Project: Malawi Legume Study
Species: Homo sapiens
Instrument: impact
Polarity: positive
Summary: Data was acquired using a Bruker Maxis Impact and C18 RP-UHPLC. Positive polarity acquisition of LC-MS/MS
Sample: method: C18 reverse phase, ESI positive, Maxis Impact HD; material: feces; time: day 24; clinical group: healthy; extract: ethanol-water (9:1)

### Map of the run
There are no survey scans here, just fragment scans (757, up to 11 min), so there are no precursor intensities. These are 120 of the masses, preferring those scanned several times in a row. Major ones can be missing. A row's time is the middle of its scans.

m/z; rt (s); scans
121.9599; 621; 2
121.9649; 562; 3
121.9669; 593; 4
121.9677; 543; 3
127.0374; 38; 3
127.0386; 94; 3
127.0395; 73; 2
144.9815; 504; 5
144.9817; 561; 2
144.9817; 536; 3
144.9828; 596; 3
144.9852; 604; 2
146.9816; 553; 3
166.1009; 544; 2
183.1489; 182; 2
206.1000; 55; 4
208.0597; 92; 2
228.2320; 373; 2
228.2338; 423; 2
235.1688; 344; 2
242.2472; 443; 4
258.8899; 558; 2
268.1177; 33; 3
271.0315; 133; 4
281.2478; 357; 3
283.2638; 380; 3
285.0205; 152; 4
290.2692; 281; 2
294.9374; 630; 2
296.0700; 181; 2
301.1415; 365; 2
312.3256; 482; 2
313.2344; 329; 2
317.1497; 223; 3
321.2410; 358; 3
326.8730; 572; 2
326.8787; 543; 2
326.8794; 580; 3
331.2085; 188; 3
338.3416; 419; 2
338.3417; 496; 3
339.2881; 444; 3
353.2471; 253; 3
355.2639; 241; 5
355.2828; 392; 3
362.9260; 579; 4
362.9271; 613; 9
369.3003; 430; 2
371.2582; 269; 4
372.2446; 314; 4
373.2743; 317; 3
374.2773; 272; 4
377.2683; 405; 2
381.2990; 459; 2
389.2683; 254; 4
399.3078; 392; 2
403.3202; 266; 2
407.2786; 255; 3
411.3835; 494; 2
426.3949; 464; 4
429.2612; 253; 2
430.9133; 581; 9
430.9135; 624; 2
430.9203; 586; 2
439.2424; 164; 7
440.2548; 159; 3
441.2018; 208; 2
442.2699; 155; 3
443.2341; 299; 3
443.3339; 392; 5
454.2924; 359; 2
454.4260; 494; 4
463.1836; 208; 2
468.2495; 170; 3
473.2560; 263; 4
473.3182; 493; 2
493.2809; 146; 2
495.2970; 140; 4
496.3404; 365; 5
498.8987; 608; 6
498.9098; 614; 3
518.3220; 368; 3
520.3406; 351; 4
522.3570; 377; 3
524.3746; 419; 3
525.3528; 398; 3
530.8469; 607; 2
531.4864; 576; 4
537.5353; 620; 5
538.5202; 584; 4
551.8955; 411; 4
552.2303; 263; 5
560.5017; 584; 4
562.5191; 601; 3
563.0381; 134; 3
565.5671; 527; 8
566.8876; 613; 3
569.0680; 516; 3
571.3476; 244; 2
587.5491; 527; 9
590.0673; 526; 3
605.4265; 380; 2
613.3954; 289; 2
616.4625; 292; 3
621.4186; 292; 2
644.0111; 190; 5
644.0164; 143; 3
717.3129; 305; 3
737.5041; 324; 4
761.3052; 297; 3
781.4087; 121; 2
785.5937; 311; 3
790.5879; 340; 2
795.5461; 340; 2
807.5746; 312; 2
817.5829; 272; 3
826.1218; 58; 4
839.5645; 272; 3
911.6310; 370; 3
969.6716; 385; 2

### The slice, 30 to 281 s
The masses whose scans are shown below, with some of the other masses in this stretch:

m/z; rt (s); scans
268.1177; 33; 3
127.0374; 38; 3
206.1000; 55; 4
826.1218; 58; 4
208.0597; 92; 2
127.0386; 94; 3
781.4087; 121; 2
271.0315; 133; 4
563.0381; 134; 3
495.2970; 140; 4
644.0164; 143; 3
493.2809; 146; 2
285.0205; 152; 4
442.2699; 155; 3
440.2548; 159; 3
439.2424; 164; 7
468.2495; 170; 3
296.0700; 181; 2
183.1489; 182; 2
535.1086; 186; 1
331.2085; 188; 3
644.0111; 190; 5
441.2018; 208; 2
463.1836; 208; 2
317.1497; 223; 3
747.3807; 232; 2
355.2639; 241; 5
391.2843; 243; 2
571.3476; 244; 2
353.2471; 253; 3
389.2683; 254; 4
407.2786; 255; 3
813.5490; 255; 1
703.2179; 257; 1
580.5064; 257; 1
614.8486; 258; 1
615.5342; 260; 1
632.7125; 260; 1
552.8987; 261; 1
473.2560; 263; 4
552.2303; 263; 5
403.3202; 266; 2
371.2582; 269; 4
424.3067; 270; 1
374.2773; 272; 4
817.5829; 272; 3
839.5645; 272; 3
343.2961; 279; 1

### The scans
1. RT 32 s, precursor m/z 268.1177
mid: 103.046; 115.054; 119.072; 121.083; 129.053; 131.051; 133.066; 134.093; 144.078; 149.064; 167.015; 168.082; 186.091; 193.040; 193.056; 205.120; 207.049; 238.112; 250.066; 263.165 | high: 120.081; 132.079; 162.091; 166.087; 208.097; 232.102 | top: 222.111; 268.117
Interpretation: Likely formula C13H17NO5 ([M+H]+, ion C13H18NO5+). Estimated probability 0.98.
Assigned peaks:
  115.054 = C9H7+
  120.081 = C8H10N+
  162.091 = C10H12NO+
  166.087 = C9H12NO2+
  186.091 = C12H12NO+
  208.097 = C11H14NO3+ (loss of C2H4O2)
  222.111 = C12H16NO3+ (loss of CH2O2)
  268.117 = C13H18NO5+ (precursor)
Structure candidates for C13H17NO5 [M+H]+, most likely first:
  O=C(O)CC(O)CNC(Cc1ccccc1)C(=O)O (in silico) 0.09
  O=C(CNC(Cc1ccccc1)C(=O)O)C(O)CO (in silico) 0.04
  not listed 0.87

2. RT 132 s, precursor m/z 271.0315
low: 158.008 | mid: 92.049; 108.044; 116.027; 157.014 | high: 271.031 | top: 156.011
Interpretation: Putatively sulfamethizole (C9H10N4O2S2, [M+H]+): Cc1nnc(NS(=O)(=O)c2ccc(N)cc2)s1.
Assigned peaks:
  92.049 = C6H6N+
  108.044 = C6H6NO+
  116.027 = C3H6N3S+
  156.011 = C6H6NO2S+
  271.031 = C9H11N4O2S2+ (precursor)

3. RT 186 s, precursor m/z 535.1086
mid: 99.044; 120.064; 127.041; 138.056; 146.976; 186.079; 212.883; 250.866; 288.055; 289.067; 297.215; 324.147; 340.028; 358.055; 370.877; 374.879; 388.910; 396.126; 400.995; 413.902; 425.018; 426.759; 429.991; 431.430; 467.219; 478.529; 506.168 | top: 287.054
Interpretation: Composition C24H23O14+; not identified further. Estimated probability 0.95.
Assigned peaks:
  99.044 = C5H7O2+
  287.054 = C15H11O6+

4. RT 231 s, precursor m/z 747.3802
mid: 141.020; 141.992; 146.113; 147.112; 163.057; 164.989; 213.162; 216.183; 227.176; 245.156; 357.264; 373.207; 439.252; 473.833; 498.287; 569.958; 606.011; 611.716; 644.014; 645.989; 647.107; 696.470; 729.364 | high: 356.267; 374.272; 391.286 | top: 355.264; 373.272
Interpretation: Likely formula C36H58O16 ([M+H]+, ion C36H59O16+). Estimated probability 0.92.
Assigned peaks:
  213.162 = C16H21+
  245.156 = C16H21O2+
  355.264 = C24H35O2+
  357.264 = C20H37O5+
  373.207 = C15H33O10+
  373.272 = C24H37O3+
  391.286 = C24H39O4+
  439.252 = C20H39O10+
  729.364 = C36H57O15+ (loss of H2O)
Structure candidates for C36H58O16 [M+H]+, most likely first:
  CC(CCC(=O)O)C1CCC2C3C(O)CC4CC(OC5OC(C(=O)O)C(OC6OC(CO)C(O)C(O)C6O)C(O)C5O)CCC4(C)C3CC(O)C12C (in silico) 0.09
  CC(CCC(=O)O)C1CCC2C3C(O)CC4CC(OC5OC(C(=O)O)C(O)C(OC6OC(CO)C(O)C(O)C6O)C5O)CCC4(C)C3CC(O)C12C (in silico) 0.07
  not listed 0.84

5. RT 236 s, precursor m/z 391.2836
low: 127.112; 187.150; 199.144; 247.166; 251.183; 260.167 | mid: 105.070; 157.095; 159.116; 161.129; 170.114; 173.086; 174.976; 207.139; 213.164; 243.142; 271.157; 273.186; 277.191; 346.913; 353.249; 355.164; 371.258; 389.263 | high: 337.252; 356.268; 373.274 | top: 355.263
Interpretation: Composition C24H39O4+; not identified further. Estimated probability 1.00. Likely class: Steroids and steroid derivatives.
Assigned peaks:
  105.070 = C8H9+
  159.116 = C12H15+
  207.139 = C13H19O2+
  213.164 = C16H21+
  273.186 = C18H25O2+
  337.252 = C24H33O+ (loss of 3 H2O)
  355.263 = C24H35O2+ (loss of 2 H2O)
  373.274 = C24H37O3+ (loss of H2O)

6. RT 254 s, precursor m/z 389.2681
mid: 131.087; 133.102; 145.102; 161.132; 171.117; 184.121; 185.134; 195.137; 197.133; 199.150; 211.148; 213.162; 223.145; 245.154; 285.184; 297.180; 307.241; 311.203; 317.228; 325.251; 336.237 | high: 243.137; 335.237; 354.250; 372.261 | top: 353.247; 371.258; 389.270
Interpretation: Composition C24H37O4+; not identified further. Estimated probability 1.00.
Assigned peaks:
  131.087 = C10H11+
  133.102 = C10H13+
  145.102 = C11H13+
  161.132 = C12H17+
  171.117 = C13H15+
  185.134 = C14H17+
  195.137 = C12H19O2+
  197.133 = C15H17+
  199.150 = C15H19+
  211.148 = C16H19+
  243.137 = C16H19O2+
  245.154 = C16H21O2+
  285.184 = C19H25O2+
  307.241 = C23H31+
  311.203 = C21H27O2+
  317.228 = C24H29+
  325.251 = C23H33O+ (loss of CH2O2 + H2O)
  335.237 = C24H31O+ (loss of 3 H2O)
  353.247 = C24H33O2+ (loss of 2 H2O)
  371.258 = C24H35O3+ (loss of H2O)
  389.270 = C24H37O4+ (precursor)

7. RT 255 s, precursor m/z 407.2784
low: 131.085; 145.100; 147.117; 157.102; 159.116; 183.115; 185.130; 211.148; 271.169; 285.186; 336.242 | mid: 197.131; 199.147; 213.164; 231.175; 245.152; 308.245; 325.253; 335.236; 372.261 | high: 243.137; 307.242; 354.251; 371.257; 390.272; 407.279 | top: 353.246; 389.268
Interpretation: Level 3: C24H38O5 | [M+H]+ | 3-alpha-7-beta-12-keto or isomer | CC(CCC(=O)O)C1CCC2C3C(O)CC4CC(O)CCC4(C)C3CC(=O)C12C.
Assigned peaks:
  131.085 = C10H11+
  147.117 = C11H15+
  157.102 = C12H13+
  159.116 = C12H15+
  197.131 = C15H17+
  199.147 = C15H19+
  211.148 = C16H19+
  213.164 = C16H21+
  231.175 = C16H23O+
  245.152 = C16H21O2+
  307.242 = C23H31+
  325.253 = C23H33O+
  335.236 = C24H31O+
  353.246 = C24H33O2+ (loss of 3 H2O)
  371.257 = C24H35O3+ (loss of 2 H2O)
  389.268 = C24H37O4+ (loss of H2O)
  407.279 = C24H39O5+ (precursor)

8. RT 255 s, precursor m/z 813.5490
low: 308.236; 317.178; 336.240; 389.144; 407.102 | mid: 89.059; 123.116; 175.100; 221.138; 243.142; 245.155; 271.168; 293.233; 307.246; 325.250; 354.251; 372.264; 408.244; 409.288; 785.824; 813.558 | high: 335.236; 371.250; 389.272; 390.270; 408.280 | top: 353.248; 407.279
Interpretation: Comes out with scan 7, and the two masses fit one molecule, C24H38O5, as [M+H]+ there and [2M+H]+ here. That would make the ion C48H77O10+.
Assigned peaks:
  123.116 = C9H15+
  245.155 = C16H21O2+
  271.168 = C18H23O2+
  293.233 = C15H33O5+
  307.246 = C16H35O5+
  325.250 = C23H33O+
  335.236 = C24H31O+
  353.248 = C24H33O2+
  389.272 = C24H37O4+
  407.279 = C24H39O5+
  409.288 = C31H37+
  813.558 = C48H77O10+ (precursor)

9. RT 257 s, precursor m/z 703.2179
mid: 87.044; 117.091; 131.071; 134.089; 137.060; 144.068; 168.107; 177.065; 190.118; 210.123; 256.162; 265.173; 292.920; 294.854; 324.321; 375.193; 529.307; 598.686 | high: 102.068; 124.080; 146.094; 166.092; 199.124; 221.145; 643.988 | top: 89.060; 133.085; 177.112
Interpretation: Small ions: 89.060 C4H9O2+, 87.044 C4H7O2+. Commonly read as 89.060 (polyethylene glycol unit), though other structures fit.

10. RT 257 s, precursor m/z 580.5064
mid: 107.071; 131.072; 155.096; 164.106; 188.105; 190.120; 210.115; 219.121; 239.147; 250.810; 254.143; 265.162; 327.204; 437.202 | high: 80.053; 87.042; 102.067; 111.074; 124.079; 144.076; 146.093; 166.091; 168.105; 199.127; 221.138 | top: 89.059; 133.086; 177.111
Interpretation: Small ions: 144.076 C5H10N3O2+, 89.059 C4H9O2+. Commonly read as 89.059 (polyethylene glycol unit), though other structures fit.

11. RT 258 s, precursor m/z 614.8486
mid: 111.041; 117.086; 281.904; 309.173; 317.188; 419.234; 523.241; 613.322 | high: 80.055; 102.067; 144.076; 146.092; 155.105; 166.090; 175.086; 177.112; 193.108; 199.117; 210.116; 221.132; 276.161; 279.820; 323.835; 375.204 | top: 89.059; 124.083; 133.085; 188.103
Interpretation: Small ions: 144.076 C5H10N3O2+, 89.059 C4H9O2+. Commonly read as 89.059 (polyethylene glycol unit), though other structures fit.

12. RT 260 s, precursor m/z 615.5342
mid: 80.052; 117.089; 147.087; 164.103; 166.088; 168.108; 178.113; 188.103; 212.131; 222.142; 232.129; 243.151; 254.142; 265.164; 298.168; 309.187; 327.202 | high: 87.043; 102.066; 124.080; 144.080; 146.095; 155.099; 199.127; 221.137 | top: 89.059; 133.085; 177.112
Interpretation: Small ions: 89.059 C4H9O2+, 87.043 C4H7O2+. Commonly read as 89.059 (polyethylene glycol unit), though other structures fit.

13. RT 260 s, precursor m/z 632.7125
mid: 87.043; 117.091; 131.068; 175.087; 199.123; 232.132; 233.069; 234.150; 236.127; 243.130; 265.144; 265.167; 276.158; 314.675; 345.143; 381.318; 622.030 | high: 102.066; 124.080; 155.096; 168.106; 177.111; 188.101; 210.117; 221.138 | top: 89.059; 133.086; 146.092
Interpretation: Small ions: 89.059 C4H9O2+, 87.043 C4H7O2+. Commonly read as 89.059 (polyethylene glycol unit), though other structures fit.

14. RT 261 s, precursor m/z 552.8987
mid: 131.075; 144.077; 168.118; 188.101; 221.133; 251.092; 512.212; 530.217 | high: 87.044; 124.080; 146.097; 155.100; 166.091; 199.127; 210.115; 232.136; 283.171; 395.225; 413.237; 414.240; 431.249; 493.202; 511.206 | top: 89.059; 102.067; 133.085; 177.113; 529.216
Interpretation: Small ions: 146.097 C10H12N+, 89.059 C4H9O2+, 87.044 C4H7O2+. Commonly read as 89.059 (polyethylene glycol unit), though other structures fit.

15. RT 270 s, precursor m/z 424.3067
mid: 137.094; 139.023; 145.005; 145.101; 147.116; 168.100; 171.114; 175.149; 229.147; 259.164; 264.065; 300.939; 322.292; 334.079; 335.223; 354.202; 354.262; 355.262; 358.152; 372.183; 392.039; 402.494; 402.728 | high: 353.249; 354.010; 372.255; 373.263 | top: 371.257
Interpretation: Composition C24H42NO5+; not identified further. Estimated probability 0.94. Likely class: Steroids and steroid derivatives.
Assigned peaks:
  145.101 = C11H13+
  147.116 = C11H15+
  175.149 = C13H19+
  335.223 = C20H31O4+ (loss of C4H11NO)
  353.249 = C24H33O2+
  354.262 = C20H36NO4+ (loss of C4H6O)
  371.257 = C24H35O3+ (loss of 2 H2O + NH3)
  372.255 = C23H34NO3+

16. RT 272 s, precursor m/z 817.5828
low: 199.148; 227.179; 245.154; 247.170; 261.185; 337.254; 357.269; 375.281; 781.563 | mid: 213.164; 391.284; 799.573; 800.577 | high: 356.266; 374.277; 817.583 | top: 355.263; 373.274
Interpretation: Composition C48H81O10+; not identified further. Estimated probability 1.00.
Assigned peaks:
  213.164 = C16H21+
  355.263 = C24H35O2+
  373.274 = C24H37O3+
  391.284 = C24H39O4+
  799.573 = C48H79O9+ (loss of H2O)
  817.583 = C48H81O10+ (precursor)

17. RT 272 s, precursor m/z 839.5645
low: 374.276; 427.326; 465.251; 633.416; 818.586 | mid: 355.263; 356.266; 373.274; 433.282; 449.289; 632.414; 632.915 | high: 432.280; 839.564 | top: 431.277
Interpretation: Composition C48H80NaO10+; not identified further. Estimated probability 1.00.

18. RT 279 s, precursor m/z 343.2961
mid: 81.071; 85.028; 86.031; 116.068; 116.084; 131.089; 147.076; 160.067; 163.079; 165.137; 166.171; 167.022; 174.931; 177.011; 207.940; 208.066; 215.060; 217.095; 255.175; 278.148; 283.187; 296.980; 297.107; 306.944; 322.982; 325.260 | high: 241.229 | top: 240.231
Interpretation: Composition C19H39N2O3+; not identified further. Estimated probability 0.91. Likely class: Carboxylic acids and derivatives.
Assigned peaks:
  85.028 = C4H5O2+
  147.076 = C5H11N2O3+
  240.231 = C15H30NO+
  241.229 = C14H29N2O+

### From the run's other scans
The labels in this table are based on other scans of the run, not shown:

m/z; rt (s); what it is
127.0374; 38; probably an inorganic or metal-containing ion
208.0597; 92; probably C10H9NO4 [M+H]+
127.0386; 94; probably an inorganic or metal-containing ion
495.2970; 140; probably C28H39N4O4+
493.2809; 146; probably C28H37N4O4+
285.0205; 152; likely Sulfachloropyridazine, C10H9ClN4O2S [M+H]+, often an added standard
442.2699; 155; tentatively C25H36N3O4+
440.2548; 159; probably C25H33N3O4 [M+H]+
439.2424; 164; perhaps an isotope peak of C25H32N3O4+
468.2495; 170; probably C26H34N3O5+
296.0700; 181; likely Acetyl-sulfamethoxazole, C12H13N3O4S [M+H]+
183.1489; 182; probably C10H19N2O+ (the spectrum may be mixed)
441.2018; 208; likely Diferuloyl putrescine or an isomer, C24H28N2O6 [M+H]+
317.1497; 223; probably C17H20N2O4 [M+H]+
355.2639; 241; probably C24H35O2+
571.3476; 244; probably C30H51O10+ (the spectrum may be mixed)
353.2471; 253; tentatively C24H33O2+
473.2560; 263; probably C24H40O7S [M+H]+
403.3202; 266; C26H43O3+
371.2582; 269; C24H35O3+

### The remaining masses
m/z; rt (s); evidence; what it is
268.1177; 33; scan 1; probably C13H17NO5 [M+H]+
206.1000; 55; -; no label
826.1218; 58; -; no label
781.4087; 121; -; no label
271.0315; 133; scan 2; putatively sulfamethizole, C9H10N4O2S2 [M+H]+, often an added standard
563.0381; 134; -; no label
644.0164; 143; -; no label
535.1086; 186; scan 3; C24H23O14+
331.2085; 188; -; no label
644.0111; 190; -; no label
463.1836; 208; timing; probably [M+Na]+ of the molecule that gives 441.2018 (likely Diferuloyl putrescine or an isomer)
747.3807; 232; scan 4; probably C36H58O16 [M+H]+
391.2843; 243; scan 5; C24H39O4+
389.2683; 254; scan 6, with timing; probably [M+H-H2O]+ of the molecule that gives 407.2786 (tentatively 3-alpha-7-beta-12-keto or an isomer)
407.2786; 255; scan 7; tentatively 3-alpha-7-beta-12-keto or an isomer, C24H38O5 [M+H]+
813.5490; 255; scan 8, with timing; probably [2M+H]+ of the molecule that gives 407.2786 (tentatively 3-alpha-7-beta-12-keto or an isomer)
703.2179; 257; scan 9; no label
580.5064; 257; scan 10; no label
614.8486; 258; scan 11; no label
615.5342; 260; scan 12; no label
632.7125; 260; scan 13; no label
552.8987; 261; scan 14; no label
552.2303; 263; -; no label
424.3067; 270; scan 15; C24H42NO5+
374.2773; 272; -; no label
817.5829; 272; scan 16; C48H81O10+
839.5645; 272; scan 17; C48H80NaO10+
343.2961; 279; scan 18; C19H39N2O3+

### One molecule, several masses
- At 208 s, 2 masses probably come from one molecule, likely Diferuloyl putrescine or an isomer (C24H28N2O6): 441.2018 [M+H]+ and 463.1836 [M+Na]+.
- At 255 s, 3 masses probably come from one molecule, tentatively 3-alpha-7-beta-12-keto or an isomer (C24H38O5): 407.2786 [M+H]+, 389.2683 [M+H-H2O]+ and 813.5490 [2M+H]+.